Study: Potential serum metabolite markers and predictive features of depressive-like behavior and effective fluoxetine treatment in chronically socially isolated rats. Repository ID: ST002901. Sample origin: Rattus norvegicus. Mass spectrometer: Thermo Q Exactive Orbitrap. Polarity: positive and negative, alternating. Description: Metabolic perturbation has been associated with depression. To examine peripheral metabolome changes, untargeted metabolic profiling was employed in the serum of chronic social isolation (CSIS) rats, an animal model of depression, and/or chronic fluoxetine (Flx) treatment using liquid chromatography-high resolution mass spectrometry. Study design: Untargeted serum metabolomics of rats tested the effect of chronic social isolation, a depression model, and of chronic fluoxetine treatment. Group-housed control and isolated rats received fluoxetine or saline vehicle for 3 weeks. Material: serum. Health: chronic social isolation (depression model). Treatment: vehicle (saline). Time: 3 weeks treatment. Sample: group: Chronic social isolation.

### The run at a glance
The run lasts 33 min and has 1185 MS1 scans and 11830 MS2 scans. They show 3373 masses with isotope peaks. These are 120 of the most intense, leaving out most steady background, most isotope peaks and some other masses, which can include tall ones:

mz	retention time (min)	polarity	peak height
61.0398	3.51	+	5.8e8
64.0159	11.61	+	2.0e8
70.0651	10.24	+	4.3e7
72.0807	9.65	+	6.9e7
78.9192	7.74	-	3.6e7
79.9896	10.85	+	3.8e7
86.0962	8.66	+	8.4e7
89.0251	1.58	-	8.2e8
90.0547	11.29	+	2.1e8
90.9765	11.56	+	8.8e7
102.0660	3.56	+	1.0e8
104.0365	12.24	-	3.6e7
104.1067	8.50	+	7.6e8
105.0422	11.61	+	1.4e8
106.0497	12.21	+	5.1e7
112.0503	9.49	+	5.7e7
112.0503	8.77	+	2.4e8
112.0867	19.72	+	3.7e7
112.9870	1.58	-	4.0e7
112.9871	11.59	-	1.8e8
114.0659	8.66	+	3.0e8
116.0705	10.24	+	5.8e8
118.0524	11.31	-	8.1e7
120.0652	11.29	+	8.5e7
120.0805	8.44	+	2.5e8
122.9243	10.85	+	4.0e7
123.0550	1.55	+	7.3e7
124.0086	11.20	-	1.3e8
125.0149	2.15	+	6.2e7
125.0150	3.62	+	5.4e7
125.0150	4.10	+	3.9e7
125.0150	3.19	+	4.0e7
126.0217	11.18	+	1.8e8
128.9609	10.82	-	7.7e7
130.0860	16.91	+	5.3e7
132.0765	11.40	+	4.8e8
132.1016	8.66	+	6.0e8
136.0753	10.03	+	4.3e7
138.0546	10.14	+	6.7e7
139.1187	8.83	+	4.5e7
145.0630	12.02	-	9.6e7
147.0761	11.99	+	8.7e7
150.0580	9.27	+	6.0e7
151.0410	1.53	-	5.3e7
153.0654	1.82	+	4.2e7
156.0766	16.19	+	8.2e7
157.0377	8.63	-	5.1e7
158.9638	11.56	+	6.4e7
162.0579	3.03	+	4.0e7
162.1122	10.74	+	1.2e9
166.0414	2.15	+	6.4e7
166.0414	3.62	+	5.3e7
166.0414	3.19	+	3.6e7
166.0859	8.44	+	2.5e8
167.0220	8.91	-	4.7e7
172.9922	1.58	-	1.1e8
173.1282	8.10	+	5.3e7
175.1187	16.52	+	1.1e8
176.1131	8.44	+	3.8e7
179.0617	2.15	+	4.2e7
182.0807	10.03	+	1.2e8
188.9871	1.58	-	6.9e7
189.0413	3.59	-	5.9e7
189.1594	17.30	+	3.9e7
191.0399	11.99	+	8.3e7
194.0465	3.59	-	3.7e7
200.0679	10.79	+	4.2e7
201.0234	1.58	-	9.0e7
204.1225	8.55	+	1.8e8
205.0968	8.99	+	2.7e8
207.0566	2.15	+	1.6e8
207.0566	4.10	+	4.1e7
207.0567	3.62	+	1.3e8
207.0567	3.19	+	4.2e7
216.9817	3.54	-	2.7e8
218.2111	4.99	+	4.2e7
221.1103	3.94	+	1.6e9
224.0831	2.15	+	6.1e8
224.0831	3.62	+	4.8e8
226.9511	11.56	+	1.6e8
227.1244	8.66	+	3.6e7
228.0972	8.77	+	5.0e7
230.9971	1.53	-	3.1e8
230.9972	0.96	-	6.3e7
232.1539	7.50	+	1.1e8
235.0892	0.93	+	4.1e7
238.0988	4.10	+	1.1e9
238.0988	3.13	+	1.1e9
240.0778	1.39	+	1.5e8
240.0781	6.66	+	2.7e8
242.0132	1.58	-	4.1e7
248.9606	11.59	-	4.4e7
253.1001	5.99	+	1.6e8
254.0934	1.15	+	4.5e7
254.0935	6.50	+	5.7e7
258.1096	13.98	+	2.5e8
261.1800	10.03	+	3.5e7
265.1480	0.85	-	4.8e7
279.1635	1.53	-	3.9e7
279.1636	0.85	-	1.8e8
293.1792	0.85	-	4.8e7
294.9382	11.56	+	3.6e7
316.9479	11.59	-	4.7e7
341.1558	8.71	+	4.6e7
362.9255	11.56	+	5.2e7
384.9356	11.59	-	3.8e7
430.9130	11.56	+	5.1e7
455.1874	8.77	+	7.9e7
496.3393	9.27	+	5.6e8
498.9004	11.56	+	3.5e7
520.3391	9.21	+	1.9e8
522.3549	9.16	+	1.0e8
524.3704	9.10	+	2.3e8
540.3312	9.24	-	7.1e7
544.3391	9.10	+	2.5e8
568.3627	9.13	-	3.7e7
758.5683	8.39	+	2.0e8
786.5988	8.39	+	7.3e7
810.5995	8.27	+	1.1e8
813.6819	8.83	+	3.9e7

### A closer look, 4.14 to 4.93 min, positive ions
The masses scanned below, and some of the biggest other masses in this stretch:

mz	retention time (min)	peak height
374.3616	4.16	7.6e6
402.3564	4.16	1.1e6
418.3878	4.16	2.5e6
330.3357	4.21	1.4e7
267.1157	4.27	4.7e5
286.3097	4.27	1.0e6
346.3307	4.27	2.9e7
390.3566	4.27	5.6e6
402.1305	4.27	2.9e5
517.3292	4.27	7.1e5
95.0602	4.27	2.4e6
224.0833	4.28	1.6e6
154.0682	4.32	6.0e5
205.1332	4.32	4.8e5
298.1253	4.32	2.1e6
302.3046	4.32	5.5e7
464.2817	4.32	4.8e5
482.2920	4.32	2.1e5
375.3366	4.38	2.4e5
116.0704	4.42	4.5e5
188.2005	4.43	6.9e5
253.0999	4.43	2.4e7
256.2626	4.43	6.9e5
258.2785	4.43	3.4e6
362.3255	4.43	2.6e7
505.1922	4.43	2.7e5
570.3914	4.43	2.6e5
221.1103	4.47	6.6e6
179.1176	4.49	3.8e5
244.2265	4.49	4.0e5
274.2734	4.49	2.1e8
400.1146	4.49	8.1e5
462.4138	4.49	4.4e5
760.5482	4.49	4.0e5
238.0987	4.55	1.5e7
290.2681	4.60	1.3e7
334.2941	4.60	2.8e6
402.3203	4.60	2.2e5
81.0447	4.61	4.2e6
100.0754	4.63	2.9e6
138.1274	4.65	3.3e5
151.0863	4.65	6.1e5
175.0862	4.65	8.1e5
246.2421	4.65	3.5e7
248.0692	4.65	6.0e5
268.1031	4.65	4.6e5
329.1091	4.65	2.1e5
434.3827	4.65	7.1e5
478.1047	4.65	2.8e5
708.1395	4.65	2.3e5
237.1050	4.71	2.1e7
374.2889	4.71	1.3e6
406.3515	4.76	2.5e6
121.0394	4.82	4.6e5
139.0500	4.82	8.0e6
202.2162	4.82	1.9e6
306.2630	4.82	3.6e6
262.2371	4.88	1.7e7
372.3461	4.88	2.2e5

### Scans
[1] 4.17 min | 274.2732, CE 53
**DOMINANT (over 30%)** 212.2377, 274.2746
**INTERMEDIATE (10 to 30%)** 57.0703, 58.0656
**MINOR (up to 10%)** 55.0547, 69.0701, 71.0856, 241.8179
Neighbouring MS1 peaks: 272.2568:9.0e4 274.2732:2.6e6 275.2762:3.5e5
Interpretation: Composition C16H36NO2+; not identified further.
Annotated peaks: 274.2746 C16H36NO2+ (precursor); 212.2377 C14H30N+ loss of C2H6O2; 71.0856 C5H11+; 58.0656 C3H8N+; 57.0703 C4H9+

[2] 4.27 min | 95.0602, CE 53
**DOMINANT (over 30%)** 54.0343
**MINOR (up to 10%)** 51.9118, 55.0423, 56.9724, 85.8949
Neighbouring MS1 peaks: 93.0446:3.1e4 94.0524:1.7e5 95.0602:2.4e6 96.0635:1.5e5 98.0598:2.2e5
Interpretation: Composition C5H7N2+; not identified further.
Annotated peaks: 54.0343 C3H4N+ loss of C2H3N

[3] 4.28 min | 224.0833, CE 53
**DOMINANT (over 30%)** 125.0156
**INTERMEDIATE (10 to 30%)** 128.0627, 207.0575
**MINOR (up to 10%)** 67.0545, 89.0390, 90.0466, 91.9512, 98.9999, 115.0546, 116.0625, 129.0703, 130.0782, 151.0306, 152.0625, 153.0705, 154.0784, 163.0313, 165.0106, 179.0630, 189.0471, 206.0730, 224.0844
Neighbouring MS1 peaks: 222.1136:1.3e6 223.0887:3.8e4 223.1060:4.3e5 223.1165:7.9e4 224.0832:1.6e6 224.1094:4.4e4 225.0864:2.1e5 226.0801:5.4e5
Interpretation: C12H14ClNO, [M+H]+: Norketamine or an isomer (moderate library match). C1(=O)CCCCC1(N)c1ccccc1Cl.
Annotated peaks: 224.0844 C12H15ClNO+ (precursor); 207.0575 C12H12ClO+ loss of NH3; 206.0730 C12H13ClN+ loss of H2O; 189.0471 C12H10Cl+ loss of H2O + NH3; 179.0630 C11H12Cl+ loss of CH3NO; 165.0106 C9H6ClO+ loss of C3H9N; 163.0313 C10H8Cl+ loss of C2H7NO; 151.0306 C9H8Cl+ loss of C3H7NO; 129.0703 C10H9+ loss of C2H6ClNO; 128.0627 C10H8+•; 125.0156 C7H6Cl+ loss of C5H9NO; 115.0546 C9H7+; 67.0545 C5H7+

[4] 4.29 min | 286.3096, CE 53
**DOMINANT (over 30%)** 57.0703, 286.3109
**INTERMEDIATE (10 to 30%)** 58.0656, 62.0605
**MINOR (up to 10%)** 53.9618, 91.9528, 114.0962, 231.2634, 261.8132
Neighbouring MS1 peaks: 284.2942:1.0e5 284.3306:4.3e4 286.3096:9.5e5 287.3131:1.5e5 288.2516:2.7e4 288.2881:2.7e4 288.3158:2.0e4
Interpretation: Composition C18H40NO+; not identified further.
Candidates for C18H39NO [M+H]+, with the chance of each: 2-hexadecoxyethanamine, CCCCCCCCCCCCCCCCOCCN (0.09); N-ethylhexadecan-1-amine oxide, CCCCCCCCCCCCCCCC[NH+]([O-])CC (0.04); something else (0.87)
Annotated peaks: 286.3109 C18H40NO+ (precursor); 62.0605 C2H8NO+; 58.0656 C3H8N+; 57.0703 C4H9+

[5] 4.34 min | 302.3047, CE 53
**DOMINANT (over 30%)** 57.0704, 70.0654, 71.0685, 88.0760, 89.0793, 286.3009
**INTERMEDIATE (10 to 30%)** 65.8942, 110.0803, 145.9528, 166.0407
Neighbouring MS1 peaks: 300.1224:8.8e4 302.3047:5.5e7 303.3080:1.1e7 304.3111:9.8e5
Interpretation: Composition C18H40NO2+; not identified further.
Candidates, with the chance of each: 2,2'-(Tetradecylimino)diethanol, CCCCCCCCCCCCCCN(CCO)CCO as [M+H]+ (0.17); stearic acid, CCCCCCCCCCCCCCCCCC(=O)O as [M+NH4]+ (0.06); something else (0.77)
Annotated peaks: 88.0760 C4H10NO+; 70.0654 C4H8N+; 57.0704 C4H9+

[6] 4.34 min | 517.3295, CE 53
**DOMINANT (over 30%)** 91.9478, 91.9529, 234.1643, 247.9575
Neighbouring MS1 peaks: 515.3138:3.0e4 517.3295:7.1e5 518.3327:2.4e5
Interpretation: Best ion formula, uncertain: C26H49N2O6S+. Much of the strong signal is not assigned to this ion.

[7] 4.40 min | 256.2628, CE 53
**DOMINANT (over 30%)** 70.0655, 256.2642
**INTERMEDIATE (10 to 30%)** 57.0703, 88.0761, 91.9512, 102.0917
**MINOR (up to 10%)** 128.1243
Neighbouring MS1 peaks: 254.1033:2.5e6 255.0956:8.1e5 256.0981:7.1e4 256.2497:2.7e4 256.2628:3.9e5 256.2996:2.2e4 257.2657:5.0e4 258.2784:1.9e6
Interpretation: Composition C16H34NO+; not identified further.
Annotated peaks: 256.2642 C16H34NO+ (precursor); 102.0917 C5H12NO+; 88.0761 C4H10NO+; 70.0655 C4H8N+; 57.0703 C4H9+

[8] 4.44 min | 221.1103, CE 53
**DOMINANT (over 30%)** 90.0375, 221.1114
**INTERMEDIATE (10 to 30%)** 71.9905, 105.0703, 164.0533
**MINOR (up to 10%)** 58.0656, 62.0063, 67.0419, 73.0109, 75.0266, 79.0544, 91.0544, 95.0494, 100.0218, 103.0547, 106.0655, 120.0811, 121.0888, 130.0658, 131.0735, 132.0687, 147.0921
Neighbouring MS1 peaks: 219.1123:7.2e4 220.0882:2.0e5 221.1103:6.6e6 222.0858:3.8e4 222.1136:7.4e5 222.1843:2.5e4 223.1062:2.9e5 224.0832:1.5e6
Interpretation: C12H16N2S, seen as [M+H]+. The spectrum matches Xylazine, Cc1cccc(C)c1NC1=NCCCS1 (MSI level 2). Stereochemistry is not determined.
Annotated peaks: 221.1114 C12H17N2S+ (precursor); 164.0533 C9H10NS+ loss of C3H7N; 147.0921 C9H11N2+ loss of C3H6S; 130.0658 C9H8N+ loss of C3H9NS; 121.0888 C8H11N+•; 120.0811 C8H10N+ (*Nc1c(C)cccc1C); 106.0655 C7H8N+; 105.0703 C8H9+ (*c1c(C)cccc1C); 103.0547 C8H7+; 100.0218 C4H6NS+ (*C1=NCCCS1); 90.0375 C3H8NS+; 75.0266 C3H7S+; 73.0109 C3H5S+; 71.9905 C2H2NS+; 62.0063 CH4NS+; 58.0656 C3H8N+

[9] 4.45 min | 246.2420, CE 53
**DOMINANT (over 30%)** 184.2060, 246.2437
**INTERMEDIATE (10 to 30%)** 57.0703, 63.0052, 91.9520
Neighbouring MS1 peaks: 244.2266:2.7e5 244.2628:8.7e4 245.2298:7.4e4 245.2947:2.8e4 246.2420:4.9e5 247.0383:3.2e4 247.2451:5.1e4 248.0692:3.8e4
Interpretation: Composition C14H32NO2+; not identified further.
Candidates for C14H31NO2 [M+H]+, with the chance of each: 2-(12-aminododecoxy)ethanol, NCCCCCCCCCCCCOCCO (0.12); 2-[11-(methylamino)undecoxy]ethanol, CNCCCCCCCCCCCOCCO (0.08); 2-[3-(nonylamino)propoxy]ethanol, CCCCCCCCCNCCCOCCO (0.04); something else (0.76)
Annotated peaks: 246.2437 C14H32NO2+ (precursor); 184.2060 C12H26N+ loss of C2H6O2; 57.0703 C4H9+

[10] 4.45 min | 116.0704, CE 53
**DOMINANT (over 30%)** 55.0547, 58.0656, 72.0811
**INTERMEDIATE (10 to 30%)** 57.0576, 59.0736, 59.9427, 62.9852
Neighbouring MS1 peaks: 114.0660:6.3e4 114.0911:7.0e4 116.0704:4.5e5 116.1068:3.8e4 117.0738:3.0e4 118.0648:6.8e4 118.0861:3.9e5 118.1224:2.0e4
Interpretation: Composition C5H10NO2+; not identified further.
Annotated peaks: 72.0811 C4H10N+ loss of CO2; 58.0656 C3H8N+ loss of C2H2O2; 55.0547 C4H7+ loss of CH3NO2

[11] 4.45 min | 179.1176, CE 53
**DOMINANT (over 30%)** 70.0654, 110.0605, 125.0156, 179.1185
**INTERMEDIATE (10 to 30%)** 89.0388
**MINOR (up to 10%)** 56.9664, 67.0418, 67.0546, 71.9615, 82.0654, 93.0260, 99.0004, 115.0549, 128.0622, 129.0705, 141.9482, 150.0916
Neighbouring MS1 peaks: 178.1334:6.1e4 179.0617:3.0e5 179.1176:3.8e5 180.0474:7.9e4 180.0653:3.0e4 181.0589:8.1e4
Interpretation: No formula scored well. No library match.

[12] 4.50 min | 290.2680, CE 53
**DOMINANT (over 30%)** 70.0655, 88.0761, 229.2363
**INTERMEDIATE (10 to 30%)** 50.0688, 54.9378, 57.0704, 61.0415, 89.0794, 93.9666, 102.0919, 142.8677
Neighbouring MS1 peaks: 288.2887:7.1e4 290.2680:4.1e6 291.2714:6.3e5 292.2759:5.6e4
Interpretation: Best ion formula, uncertain: C16H36NO3+. Much of the strong signal is not assigned to this ion.

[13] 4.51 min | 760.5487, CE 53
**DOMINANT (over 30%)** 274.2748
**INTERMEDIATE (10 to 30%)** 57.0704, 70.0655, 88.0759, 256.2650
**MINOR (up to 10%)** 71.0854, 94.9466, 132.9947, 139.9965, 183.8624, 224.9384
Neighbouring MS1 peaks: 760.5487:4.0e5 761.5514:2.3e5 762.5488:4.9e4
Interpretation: No formula scored well. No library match.

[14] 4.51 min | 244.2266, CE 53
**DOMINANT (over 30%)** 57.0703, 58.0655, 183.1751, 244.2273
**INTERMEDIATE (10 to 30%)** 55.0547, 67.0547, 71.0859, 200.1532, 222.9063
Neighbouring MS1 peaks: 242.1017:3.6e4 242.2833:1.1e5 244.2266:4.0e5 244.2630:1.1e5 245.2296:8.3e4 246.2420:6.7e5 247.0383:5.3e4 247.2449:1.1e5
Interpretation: Composition C14H30NO2+; not identified further.
Annotated peaks: 244.2273 C14H30NO2+ (precursor); 183.1751 C12H23O+ loss of C2H7NO; 71.0859 C5H11+; 67.0547 C5H7+; 58.0655 C3H8N+; 57.0703 C4H9+; 55.0547 C4H7+

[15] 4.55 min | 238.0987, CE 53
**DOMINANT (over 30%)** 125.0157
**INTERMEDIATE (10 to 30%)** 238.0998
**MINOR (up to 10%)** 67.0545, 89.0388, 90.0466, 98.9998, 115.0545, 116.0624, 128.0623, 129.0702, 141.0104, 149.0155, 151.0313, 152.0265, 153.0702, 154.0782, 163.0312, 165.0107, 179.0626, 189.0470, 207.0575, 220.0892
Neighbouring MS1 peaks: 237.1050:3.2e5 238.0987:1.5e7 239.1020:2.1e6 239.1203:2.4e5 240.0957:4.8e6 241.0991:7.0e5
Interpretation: Neutral formula C13H16ClNO ([M+H]+); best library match Ketamine, SMILES CNC1(c2ccccc2Cl)CCCCC1=O.
Annotated peaks: 238.0998 C13H17ClNO+ (precursor); 165.0107 C9H6ClO+ loss of C4H11N; 163.0312 C10H8Cl+ loss of C3H9NO; 152.0265 C8H7ClN+ loss of C5H10O; 151.0313 C9H8Cl+ loss of C4H9NO; 149.0155 C9H6Cl+ loss of C4H11NO; 141.0104 C7H6ClO+ loss of C6H11N; 129.0702 C10H9+; 125.0157 C7H6Cl+ chlorobenzyl; 115.0545 C9H7+; 98.9998 C5H4Cl+; 89.0388 C7H5+; 67.0545 C5H7+

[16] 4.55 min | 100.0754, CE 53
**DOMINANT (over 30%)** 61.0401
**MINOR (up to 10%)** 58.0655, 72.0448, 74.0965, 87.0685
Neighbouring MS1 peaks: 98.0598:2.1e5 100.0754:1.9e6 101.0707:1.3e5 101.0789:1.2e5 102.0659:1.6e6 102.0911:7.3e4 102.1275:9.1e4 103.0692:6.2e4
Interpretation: Best ion formula, uncertain: C5H10NO+. Much of the strong signal is not assigned to this ion.

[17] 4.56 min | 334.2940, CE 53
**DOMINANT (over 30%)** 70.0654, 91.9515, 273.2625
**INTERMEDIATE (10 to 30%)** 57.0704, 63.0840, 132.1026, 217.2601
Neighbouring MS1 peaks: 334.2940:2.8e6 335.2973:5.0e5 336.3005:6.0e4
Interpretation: Best ion formula, uncertain: C18H40NO4+. This scan alone may not settle the call. Much of the strong signal is not assigned to this ion.

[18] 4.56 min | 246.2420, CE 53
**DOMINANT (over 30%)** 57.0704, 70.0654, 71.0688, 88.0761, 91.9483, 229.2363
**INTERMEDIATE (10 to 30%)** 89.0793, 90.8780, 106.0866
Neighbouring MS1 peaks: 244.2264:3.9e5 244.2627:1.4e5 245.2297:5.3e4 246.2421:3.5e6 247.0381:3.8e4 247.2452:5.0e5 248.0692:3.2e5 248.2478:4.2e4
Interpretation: Composition C14H32NO2+; not identified further.
Annotated peaks: 57.0704 C4H9+

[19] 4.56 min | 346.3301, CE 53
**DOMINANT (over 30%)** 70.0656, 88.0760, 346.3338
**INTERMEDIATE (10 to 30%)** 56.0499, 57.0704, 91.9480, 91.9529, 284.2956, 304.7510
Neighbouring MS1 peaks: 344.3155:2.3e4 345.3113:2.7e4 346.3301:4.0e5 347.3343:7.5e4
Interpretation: Best ion formula, uncertain: C20H44NO3+.
Annotated peaks: 346.3338 C20H44NO3+ (precursor); 284.2956 C18H38NO+ loss of C2H6O2; 88.0760 C4H10NO+; 70.0656 C4H8N+; 57.0704 C4H9+; 56.0499 C3H6N+

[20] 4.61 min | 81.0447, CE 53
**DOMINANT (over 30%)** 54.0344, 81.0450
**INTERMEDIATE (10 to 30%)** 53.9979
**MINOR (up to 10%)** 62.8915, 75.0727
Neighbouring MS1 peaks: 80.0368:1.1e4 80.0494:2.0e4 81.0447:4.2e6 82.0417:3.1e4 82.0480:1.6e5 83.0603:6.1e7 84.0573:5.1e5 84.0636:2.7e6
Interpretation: Composition C4H5N2+; not identified further.
Candidates for C4H4N2 [M+H]+, with the chance of each: Pyrimidine, c1cncnc1 (0.07); Pyrazine, c1cnccn1 (0.07); something else (0.86)
Annotated peaks: 81.0450 C4H5N2+ (precursor); 54.0344 C3H4N+ loss of HCN

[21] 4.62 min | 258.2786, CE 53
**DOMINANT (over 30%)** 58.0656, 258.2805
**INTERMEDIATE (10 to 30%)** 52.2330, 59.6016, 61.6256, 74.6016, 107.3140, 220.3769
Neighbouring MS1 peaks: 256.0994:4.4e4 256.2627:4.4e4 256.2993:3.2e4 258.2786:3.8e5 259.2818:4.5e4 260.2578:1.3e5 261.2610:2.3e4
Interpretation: Best ion formula, uncertain: C16H36NO+. This scan alone may not settle the call.
Annotated peaks: 258.2805 C16H36NO+ (precursor); 58.0656 C3H8N+

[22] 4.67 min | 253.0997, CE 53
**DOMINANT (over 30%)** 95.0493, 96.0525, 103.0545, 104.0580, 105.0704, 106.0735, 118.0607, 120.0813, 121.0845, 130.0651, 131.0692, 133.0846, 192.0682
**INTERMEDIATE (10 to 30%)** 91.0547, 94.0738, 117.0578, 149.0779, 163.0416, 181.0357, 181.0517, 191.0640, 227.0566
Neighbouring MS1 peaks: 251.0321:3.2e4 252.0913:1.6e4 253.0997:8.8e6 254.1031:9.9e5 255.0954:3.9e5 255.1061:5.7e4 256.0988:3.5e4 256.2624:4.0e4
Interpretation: Composition C12H17N2O2S+; not identified further. This scan alone may not settle the call. Much of the strong signal is not assigned to this ion.

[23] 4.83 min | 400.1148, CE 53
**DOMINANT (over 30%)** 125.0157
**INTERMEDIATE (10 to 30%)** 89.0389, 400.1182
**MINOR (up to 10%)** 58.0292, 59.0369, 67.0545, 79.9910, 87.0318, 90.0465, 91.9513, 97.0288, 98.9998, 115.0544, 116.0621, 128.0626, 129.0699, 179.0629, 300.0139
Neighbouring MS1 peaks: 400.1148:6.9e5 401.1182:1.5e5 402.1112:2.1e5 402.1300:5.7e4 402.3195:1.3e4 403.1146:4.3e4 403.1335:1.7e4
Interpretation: Tentative formulas, best first: C18H23ClNO7+, score 0.70; C17H23NO8P+, score 0.29. Under C18H23ClNO7+: peaks explained: 179.0629 C11H12Cl+, 125.0157 C7H6Cl+, 115.0544 C9H7+, 89.0389 C7H5+, 67.0545 C5H7+, 58.0292 C2H4NO+. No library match.

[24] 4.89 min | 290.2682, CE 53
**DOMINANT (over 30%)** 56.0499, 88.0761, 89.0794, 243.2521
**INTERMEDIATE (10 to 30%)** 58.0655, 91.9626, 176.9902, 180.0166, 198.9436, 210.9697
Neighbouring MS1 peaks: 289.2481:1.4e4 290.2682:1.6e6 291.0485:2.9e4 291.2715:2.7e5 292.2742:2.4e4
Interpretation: Best ion formula, uncertain: C16H36NO3+. Much of the strong signal is not assigned to this ion.

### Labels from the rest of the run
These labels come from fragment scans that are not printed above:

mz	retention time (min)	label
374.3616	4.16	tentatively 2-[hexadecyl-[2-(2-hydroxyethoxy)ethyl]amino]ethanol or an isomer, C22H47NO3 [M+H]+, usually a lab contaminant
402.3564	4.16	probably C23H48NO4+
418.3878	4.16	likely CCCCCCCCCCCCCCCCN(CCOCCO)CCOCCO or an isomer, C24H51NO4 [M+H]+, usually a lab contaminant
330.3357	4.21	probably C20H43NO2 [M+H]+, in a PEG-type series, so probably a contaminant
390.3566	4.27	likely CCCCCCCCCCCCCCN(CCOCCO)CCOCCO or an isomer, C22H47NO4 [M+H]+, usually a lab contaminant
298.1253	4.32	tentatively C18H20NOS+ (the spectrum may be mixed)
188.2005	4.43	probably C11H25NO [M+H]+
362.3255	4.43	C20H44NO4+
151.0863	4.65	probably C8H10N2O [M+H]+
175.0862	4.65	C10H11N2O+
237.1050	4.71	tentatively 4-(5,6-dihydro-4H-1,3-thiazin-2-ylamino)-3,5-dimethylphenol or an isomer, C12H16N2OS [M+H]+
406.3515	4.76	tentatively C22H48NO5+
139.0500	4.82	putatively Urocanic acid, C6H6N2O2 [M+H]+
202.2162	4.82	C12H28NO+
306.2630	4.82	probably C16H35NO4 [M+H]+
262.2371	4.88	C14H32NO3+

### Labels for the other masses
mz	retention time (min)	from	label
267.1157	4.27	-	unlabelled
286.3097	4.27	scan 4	C18H40NO+, in a PEG-type series, so probably a contaminant
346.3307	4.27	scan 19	tentatively C20H44NO3+
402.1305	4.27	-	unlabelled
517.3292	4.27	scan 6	tentatively C26H49N2O6S+ (the spectrum may be mixed)
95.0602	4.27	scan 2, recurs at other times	C5H7N2+ (perhaps background, or a peak's tail)
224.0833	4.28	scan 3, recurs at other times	tentatively Norketamine or an isomer, C12H14ClNO [M+H]+ (perhaps background, or a peak's tail)
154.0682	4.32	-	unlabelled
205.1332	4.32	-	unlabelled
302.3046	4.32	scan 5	C18H40NO2+
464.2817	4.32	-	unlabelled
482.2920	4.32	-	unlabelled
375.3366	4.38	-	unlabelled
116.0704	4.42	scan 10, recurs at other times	C5H10NO2+ (perhaps background, or a peak's tail)
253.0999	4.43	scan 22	probably C12H17N2O2S+ (the spectrum may be mixed)
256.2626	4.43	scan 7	C16H34NO+
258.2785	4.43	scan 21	tentatively C16H36NO+
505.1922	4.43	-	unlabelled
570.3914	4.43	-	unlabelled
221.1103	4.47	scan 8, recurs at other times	putatively Xylazine, C12H16N2S [M+H]+ (perhaps background, or a peak's tail)
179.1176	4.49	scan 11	unlabelled
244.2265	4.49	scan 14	C14H30NO2+
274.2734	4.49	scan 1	C16H36NO2+
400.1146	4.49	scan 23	unlabelled
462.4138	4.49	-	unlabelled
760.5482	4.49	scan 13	unlabelled
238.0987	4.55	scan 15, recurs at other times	putatively Ketamine, C13H16ClNO [M+H]+ (perhaps background, or a peak's tail)
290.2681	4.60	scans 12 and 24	tentatively C16H36NO3+ (the spectrum may be mixed)
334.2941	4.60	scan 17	tentatively C18H40NO4+ (the spectrum may be mixed)
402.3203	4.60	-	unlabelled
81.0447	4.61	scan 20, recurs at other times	C4H5N2+ (perhaps background, or a peak's tail)
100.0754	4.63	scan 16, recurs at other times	tentatively C5H10NO+ (the spectrum may be mixed) (perhaps background, or a peak's tail)
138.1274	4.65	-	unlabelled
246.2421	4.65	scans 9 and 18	C14H32NO2+
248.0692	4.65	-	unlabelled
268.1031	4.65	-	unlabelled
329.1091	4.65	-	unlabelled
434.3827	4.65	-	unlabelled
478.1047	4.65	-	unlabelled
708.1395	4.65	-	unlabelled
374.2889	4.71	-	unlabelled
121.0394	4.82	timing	probably [M+H-H2O]+ of the molecule that gives 139.0500 (putatively Urocanic acid)
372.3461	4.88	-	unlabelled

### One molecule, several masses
- At 4.82 min, 2 masses probably come from one molecule, putatively Urocanic acid (C6H6N2O2): 139.0500 [M+H]+ and 121.0394 [M+H-H2O]+.